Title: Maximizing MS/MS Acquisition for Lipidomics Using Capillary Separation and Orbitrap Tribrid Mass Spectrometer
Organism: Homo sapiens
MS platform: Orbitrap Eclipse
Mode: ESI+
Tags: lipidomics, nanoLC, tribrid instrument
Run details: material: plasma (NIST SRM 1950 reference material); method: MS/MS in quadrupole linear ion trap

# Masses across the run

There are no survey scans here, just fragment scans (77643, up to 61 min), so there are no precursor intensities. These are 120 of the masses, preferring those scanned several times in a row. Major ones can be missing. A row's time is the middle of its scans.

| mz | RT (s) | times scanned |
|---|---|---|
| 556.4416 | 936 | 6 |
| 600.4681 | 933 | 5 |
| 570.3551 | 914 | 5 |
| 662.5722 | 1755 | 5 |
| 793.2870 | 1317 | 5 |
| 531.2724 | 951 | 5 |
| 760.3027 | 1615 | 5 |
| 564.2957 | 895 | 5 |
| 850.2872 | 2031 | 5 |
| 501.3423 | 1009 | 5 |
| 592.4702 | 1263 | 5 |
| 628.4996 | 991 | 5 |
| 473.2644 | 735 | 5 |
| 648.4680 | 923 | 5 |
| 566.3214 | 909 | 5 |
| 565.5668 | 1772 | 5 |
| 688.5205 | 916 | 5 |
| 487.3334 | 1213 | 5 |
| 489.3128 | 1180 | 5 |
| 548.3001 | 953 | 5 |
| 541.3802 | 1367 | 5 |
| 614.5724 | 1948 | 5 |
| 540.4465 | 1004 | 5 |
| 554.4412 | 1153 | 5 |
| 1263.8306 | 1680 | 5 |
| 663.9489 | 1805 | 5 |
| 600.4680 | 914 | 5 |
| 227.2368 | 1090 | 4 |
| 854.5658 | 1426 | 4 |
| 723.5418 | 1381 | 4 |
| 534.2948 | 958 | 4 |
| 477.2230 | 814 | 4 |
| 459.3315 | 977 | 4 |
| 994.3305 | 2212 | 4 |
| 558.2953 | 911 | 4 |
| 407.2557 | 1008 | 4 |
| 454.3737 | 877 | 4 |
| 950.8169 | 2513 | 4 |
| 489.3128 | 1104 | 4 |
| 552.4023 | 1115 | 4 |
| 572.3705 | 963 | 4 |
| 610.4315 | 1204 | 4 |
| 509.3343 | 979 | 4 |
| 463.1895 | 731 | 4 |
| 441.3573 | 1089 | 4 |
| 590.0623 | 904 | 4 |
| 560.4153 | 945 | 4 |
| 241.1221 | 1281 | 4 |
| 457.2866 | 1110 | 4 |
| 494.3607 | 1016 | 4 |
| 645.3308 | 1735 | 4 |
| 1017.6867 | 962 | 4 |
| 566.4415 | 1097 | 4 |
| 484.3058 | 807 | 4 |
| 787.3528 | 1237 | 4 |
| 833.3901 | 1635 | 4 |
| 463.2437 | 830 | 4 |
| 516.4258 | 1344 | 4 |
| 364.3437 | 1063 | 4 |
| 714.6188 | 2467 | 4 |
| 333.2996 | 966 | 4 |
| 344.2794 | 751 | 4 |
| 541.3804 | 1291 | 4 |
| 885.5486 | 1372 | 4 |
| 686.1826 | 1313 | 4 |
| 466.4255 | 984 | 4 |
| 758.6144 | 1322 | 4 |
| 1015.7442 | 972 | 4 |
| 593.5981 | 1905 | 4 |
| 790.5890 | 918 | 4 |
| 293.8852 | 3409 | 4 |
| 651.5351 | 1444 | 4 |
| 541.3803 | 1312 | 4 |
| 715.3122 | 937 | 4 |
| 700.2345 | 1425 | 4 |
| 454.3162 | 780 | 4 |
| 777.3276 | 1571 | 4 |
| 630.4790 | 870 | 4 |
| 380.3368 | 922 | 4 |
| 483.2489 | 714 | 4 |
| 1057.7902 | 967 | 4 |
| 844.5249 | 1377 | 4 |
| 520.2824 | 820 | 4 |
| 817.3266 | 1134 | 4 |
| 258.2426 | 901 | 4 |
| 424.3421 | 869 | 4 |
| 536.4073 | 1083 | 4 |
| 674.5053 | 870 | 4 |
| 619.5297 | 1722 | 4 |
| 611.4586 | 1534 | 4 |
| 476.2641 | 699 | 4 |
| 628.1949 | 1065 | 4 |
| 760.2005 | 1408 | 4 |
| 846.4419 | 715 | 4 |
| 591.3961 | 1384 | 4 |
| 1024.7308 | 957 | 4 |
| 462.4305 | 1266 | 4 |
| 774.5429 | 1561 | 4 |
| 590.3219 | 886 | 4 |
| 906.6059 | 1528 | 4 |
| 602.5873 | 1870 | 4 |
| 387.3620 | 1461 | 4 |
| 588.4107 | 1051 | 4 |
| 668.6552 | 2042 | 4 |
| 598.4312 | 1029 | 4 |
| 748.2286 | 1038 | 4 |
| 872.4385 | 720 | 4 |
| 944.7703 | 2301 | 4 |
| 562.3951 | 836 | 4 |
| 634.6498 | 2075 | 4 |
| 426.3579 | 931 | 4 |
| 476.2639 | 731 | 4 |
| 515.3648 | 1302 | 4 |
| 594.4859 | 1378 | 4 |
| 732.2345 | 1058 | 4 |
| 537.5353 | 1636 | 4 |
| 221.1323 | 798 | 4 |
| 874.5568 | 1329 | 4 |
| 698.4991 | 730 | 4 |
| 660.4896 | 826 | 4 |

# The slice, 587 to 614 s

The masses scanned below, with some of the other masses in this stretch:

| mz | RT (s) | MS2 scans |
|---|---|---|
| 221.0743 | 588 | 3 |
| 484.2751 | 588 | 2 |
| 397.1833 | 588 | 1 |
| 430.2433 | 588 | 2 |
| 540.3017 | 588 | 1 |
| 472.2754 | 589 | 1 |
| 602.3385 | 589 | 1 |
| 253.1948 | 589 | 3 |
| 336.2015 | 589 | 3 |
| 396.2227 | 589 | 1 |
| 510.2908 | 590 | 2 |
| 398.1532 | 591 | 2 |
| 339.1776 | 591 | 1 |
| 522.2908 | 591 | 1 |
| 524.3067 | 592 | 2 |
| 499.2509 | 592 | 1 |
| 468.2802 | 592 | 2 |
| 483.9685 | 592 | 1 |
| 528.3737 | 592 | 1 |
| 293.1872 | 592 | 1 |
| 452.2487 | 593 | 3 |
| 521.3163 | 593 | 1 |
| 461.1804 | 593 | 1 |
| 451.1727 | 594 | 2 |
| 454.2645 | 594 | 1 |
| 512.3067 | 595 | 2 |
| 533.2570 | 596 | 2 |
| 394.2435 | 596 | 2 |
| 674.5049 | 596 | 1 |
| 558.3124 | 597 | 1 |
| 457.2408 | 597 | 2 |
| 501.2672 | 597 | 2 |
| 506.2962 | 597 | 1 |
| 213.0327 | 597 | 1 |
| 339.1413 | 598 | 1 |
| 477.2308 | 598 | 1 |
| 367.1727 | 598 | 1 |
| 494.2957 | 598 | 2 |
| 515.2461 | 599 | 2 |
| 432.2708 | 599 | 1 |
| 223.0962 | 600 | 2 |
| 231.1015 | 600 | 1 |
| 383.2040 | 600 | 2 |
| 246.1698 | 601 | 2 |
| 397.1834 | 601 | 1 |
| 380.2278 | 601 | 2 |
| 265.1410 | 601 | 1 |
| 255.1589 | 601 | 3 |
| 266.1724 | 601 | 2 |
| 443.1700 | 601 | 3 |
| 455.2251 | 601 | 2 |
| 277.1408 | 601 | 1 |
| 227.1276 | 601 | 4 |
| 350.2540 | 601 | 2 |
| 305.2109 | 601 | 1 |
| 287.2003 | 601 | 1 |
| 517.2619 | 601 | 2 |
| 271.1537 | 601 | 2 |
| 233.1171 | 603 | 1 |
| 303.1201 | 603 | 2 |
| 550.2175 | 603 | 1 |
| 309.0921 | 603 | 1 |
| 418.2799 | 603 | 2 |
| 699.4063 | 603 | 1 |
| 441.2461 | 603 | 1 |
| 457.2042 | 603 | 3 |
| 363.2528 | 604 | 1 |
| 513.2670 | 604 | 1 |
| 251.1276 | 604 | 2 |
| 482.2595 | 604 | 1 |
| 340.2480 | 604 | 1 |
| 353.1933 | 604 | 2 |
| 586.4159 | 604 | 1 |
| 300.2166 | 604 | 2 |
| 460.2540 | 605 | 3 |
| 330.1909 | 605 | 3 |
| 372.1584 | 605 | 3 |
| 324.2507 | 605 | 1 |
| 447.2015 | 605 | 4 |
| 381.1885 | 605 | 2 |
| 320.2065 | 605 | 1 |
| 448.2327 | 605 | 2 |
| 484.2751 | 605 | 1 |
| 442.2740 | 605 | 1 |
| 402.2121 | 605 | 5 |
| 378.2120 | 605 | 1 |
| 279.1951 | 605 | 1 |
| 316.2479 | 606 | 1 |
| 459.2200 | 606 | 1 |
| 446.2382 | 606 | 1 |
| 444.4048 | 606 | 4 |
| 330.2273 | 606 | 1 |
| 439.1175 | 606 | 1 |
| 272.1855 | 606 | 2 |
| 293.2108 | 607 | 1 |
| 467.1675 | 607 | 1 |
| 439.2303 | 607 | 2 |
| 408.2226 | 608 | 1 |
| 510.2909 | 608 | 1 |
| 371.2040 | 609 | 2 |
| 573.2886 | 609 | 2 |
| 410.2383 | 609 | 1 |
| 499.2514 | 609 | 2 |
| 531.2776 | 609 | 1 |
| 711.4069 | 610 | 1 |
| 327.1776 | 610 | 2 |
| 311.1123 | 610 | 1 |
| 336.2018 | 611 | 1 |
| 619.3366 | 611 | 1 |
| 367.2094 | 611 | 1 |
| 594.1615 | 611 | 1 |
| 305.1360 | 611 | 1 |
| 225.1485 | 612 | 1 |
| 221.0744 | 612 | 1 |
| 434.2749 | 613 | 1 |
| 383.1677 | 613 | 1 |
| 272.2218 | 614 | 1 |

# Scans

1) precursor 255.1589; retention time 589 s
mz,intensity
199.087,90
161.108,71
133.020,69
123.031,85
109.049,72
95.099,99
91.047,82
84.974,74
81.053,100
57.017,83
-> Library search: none. No confident formula.

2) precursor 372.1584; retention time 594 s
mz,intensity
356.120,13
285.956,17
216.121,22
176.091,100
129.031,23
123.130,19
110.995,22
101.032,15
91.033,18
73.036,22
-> The ion is C19H23ClN5O+. This scan alone may not settle the call. Some main peaks are unassigned, so the spectrum may be mixed.

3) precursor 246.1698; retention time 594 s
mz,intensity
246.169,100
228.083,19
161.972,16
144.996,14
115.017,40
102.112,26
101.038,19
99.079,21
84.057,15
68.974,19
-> Tentative composition C12H24NO4+. This scan alone may not settle the call.

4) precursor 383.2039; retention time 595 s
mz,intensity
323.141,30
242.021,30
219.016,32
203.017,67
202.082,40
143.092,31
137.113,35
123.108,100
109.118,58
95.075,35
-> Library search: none. No confident formula.

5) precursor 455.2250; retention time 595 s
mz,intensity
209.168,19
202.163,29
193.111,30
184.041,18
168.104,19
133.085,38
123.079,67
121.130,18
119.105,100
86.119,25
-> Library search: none. No confident formula.

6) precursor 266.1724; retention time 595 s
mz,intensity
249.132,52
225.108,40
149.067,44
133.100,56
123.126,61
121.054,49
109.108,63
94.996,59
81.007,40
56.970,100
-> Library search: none. No confident formula.

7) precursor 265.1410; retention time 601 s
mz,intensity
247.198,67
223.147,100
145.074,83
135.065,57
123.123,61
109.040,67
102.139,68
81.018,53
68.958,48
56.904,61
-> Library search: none. No confident formula.

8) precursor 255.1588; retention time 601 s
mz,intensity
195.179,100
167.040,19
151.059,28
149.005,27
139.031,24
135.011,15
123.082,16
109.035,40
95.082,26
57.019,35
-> The ion is C14H23O4+. This scan alone may not settle the call. Some main peaks are unassigned, so the spectrum may be mixed.

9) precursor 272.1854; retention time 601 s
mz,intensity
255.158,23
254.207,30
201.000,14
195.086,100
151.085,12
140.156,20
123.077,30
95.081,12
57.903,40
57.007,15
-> Tentative composition C14H26NO4+. Some main peaks are unassigned, so the spectrum may be mixed.

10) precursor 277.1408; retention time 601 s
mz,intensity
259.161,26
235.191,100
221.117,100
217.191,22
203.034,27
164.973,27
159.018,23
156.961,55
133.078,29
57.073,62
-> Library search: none. No confident formula.

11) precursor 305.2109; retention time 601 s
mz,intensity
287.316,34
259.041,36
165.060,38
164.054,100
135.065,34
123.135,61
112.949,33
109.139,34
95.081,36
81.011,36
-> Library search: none. No confident formula.

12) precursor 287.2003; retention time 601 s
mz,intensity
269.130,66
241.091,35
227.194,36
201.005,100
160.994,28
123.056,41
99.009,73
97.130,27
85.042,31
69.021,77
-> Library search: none. No confident formula.

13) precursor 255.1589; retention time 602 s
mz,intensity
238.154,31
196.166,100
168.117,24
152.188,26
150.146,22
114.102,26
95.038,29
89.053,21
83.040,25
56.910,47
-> The ion is C14H23O4+. This scan alone may not settle the call. Some main peaks are unassigned, so the spectrum may be mixed.

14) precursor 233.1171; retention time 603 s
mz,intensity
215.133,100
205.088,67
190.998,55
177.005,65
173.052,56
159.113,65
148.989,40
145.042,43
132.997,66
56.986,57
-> Tentative composition C14H17O3+. This ion alone may not settle the call. Some main peaks are unassigned, so the spectrum may be mixed.

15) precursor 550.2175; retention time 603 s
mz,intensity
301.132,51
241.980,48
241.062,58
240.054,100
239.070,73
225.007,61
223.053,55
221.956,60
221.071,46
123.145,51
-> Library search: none. No confident formula.

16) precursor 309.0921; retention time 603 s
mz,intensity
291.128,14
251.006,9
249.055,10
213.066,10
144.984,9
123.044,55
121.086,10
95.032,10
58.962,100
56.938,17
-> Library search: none. No confident formula.

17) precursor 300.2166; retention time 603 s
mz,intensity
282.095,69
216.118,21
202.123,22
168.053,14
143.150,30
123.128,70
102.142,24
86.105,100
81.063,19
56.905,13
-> Tentative composition C16H30NO4+. This scan alone may not settle the call. Some main peaks are unassigned, so the spectrum may be mixed.

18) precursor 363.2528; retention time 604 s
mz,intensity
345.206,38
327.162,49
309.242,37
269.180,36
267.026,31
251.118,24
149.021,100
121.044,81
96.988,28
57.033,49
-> Tentative composition C22H35O4+. Some main peaks are unassigned, so the spectrum may be mixed.

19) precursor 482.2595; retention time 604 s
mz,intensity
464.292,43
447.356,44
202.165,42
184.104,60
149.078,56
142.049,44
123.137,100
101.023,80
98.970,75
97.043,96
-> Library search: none. No confident formula.

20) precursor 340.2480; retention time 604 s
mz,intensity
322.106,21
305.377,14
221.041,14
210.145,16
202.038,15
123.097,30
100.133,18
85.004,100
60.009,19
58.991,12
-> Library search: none. No confident formula.

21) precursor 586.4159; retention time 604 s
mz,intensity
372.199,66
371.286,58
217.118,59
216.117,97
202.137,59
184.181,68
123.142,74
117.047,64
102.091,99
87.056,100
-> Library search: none. No confident formula.

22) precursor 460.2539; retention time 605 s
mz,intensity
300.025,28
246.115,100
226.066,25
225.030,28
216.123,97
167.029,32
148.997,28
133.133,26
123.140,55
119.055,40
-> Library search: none. No confident formula.

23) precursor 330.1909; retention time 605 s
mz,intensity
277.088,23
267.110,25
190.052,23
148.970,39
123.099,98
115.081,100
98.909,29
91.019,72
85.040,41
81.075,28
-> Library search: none. No confident formula.

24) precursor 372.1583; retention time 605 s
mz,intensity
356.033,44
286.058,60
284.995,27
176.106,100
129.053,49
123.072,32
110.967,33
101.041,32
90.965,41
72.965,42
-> The ion is C19H23ClN5O+. This scan alone may not settle the call.

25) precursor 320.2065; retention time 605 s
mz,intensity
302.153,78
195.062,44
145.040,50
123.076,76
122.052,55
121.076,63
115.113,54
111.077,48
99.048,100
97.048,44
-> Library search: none. No confident formula.

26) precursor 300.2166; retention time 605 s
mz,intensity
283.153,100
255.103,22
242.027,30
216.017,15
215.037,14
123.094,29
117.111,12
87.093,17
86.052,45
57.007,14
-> Tentative composition C16H30NO4+. This scan alone may not settle the call. Some main peaks are unassigned, so the spectrum may be mixed.

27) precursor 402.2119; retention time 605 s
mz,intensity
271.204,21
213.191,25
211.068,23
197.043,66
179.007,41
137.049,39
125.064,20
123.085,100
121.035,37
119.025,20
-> Reads as siloxane background ion. This scan alone may not settle the call. Confidence 0.93.

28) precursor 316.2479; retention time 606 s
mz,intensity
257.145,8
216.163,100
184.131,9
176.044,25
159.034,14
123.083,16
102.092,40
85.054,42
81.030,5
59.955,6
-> The ion is C17H34NO4+. This scan alone may not settle the call. Some main peaks are unassigned, so the spectrum may be mixed.

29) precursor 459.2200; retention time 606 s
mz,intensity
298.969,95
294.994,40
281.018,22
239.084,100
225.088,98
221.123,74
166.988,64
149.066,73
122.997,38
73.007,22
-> Reads as siloxane background ion. This scan alone may not settle the call. Confidence 0.83.

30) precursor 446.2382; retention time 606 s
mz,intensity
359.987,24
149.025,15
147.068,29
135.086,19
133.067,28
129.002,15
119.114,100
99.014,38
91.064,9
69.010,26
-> Tentative composition C21H36NO9+. This scan alone may not settle the call. Some main peaks are unassigned, so the spectrum may be mixed.

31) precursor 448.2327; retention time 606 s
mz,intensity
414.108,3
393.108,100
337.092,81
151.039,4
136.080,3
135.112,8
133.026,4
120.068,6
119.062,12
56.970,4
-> Tentative composition C24H34NO7+. This ion alone may not settle the call. Some main peaks are unassigned, so the spectrum may be mixed.

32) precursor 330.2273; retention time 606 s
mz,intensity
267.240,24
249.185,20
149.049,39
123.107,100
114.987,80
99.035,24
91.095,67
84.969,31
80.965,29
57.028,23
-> Tentative composition C17H32NO5+. Some main peaks are unassigned, so the spectrum may be mixed.

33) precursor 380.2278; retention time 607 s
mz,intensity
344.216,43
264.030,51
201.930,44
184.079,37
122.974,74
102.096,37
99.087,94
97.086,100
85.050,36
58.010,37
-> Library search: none. No confident formula.

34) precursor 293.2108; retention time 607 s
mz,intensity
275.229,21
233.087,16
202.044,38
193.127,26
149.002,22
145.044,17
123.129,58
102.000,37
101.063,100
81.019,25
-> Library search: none. No confident formula.

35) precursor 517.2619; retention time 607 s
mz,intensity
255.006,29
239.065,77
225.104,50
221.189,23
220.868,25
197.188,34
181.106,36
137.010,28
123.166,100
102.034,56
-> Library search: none. No confident formula.

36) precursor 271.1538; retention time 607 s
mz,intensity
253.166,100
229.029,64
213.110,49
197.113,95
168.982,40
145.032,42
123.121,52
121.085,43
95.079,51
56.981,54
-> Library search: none. No confident formula.

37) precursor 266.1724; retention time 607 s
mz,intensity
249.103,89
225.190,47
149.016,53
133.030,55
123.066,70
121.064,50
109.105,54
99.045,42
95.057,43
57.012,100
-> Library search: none. No confident formula.

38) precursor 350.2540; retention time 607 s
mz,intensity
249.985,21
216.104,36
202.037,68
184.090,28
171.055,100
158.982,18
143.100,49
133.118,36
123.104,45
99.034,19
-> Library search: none. No confident formula.

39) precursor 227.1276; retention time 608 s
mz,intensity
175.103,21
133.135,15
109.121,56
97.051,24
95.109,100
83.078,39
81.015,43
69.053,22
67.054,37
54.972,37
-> Tentative composition C12H19O4+. Some main peaks are unassigned, so the spectrum may be mixed.

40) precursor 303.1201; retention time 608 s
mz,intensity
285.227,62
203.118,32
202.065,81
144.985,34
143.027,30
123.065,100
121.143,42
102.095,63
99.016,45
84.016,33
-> Tentative composition C15H20NaO5+.

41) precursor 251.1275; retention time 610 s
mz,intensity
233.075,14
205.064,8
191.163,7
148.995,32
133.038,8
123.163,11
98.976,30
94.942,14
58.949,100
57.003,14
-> Tentative composition C14H19O4+. This scan alone may not settle the call. Some main peaks are unassigned, so the spectrum may be mixed.

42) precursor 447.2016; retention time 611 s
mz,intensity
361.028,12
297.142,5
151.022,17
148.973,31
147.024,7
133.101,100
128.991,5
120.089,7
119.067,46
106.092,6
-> The ion is C24H31O8+. This scan alone may not settle the call.

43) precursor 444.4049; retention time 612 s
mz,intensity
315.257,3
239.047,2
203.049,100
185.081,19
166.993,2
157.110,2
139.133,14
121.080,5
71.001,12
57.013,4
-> Tentative composition C26H54NO4+.

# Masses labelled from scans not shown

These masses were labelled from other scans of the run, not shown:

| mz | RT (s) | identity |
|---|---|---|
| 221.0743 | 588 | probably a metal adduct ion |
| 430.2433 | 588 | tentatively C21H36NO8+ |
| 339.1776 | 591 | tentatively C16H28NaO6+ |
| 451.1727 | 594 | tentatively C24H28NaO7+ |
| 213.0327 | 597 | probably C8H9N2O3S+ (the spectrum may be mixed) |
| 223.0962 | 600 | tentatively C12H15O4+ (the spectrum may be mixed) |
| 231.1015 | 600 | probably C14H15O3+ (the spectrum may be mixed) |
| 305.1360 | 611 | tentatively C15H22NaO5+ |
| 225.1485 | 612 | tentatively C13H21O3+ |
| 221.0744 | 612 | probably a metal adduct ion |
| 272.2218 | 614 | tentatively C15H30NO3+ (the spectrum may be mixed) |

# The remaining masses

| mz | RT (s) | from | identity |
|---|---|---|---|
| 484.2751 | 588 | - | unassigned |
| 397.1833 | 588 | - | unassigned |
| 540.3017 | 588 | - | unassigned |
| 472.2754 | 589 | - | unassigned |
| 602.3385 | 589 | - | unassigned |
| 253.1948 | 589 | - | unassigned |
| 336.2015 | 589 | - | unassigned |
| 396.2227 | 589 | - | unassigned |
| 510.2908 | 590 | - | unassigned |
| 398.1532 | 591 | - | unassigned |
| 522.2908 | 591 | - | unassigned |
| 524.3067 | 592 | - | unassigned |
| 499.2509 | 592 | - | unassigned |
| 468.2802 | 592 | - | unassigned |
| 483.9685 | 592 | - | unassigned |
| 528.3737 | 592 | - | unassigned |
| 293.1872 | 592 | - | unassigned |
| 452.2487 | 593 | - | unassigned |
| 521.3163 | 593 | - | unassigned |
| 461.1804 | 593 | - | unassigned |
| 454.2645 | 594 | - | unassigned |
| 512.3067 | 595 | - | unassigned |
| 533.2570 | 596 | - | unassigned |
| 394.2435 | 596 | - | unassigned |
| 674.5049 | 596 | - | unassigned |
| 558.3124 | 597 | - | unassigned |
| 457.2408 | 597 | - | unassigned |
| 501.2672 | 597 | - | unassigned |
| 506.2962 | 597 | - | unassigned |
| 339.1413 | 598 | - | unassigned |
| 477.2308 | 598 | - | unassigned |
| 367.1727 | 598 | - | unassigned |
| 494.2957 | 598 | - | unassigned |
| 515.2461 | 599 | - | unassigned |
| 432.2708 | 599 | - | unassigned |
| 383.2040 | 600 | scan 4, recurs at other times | unassigned (perhaps background, or a peak's tail) |
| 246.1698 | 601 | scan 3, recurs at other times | tentatively C12H24NO4+ (perhaps background, or a peak's tail) |
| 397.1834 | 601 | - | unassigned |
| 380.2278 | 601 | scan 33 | unassigned |
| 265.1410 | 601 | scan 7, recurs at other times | unassigned (perhaps background, or a peak's tail) |
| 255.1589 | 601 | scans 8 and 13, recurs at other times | probably C14H23O4+ (the spectrum may be mixed) (perhaps background, or a peak's tail) |
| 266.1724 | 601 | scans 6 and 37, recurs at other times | unassigned (perhaps background, or a peak's tail) |
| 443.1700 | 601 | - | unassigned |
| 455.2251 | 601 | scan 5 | unassigned |
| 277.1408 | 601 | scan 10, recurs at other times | unassigned (perhaps background, or a peak's tail) |
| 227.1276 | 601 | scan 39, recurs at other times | tentatively C12H19O4+ (the spectrum may be mixed) (perhaps background, or a peak's tail) |
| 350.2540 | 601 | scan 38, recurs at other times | unassigned (perhaps background, or a peak's tail) |
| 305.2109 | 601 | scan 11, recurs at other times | unassigned (perhaps background, or a peak's tail) |
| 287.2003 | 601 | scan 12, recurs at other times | unassigned (perhaps background, or a peak's tail) |
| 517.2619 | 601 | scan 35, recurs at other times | unassigned (perhaps background, or a peak's tail) |
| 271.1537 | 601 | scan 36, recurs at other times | unassigned (perhaps background, or a peak's tail) |
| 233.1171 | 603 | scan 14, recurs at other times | tentatively C14H17O3+ (the spectrum may be mixed) (perhaps background, or a peak's tail) |
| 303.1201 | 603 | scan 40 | tentatively C15H20NaO5+ |
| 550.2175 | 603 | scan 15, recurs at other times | unassigned (perhaps background, or a peak's tail) |
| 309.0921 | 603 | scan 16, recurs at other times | unassigned (perhaps background, or a peak's tail) |
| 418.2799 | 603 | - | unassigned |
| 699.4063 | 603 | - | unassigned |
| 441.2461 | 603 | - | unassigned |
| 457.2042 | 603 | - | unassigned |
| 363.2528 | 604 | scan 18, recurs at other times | tentatively C22H35O4+ (the spectrum may be mixed) (perhaps background, or a peak's tail) |
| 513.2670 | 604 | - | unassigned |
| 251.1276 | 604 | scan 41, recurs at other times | tentatively C14H19O4+ (the spectrum may be mixed) (perhaps background, or a peak's tail) |
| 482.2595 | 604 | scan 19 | unassigned |
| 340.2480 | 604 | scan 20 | unassigned |
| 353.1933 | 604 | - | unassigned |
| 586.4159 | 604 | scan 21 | unassigned |
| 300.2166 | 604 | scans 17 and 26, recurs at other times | tentatively C16H30NO4+ (the spectrum may be mixed) (perhaps background, or a peak's tail) |
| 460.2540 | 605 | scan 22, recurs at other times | unassigned (perhaps background, or a peak's tail) |
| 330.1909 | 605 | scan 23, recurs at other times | unassigned (perhaps background, or a peak's tail) |
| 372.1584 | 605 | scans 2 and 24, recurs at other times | probably C19H23ClN5O+ (the spectrum may be mixed) (perhaps background, or a peak's tail) |
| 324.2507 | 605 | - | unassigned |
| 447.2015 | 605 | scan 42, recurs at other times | probably C24H31O8+ (perhaps background, or a peak's tail) |
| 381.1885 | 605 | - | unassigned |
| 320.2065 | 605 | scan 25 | unassigned |
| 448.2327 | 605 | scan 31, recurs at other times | tentatively C24H34NO7+ (the spectrum may be mixed) (perhaps background, or a peak's tail) |
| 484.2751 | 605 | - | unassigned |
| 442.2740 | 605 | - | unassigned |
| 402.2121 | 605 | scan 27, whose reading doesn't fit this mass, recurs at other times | unassigned (perhaps background, or a peak's tail) |
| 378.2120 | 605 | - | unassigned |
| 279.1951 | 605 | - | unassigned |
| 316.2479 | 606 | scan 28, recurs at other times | probably C17H34NO4+ (the spectrum may be mixed) (perhaps background, or a peak's tail) |
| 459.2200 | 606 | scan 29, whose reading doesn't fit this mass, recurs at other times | unassigned (perhaps background, or a peak's tail) |
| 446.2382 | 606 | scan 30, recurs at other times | tentatively C21H36NO9+ (the spectrum may be mixed) (perhaps background, or a peak's tail) |
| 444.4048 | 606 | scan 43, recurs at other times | tentatively C26H54NO4+ (perhaps background, or a peak's tail) |
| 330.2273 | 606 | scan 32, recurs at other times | tentatively C17H32NO5+ (the spectrum may be mixed) (perhaps background, or a peak's tail) |
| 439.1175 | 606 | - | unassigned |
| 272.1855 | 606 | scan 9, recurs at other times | tentatively C14H26NO4+ (the spectrum may be mixed) (perhaps background, or a peak's tail) |
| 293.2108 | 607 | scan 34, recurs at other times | unassigned (perhaps background, or a peak's tail) |
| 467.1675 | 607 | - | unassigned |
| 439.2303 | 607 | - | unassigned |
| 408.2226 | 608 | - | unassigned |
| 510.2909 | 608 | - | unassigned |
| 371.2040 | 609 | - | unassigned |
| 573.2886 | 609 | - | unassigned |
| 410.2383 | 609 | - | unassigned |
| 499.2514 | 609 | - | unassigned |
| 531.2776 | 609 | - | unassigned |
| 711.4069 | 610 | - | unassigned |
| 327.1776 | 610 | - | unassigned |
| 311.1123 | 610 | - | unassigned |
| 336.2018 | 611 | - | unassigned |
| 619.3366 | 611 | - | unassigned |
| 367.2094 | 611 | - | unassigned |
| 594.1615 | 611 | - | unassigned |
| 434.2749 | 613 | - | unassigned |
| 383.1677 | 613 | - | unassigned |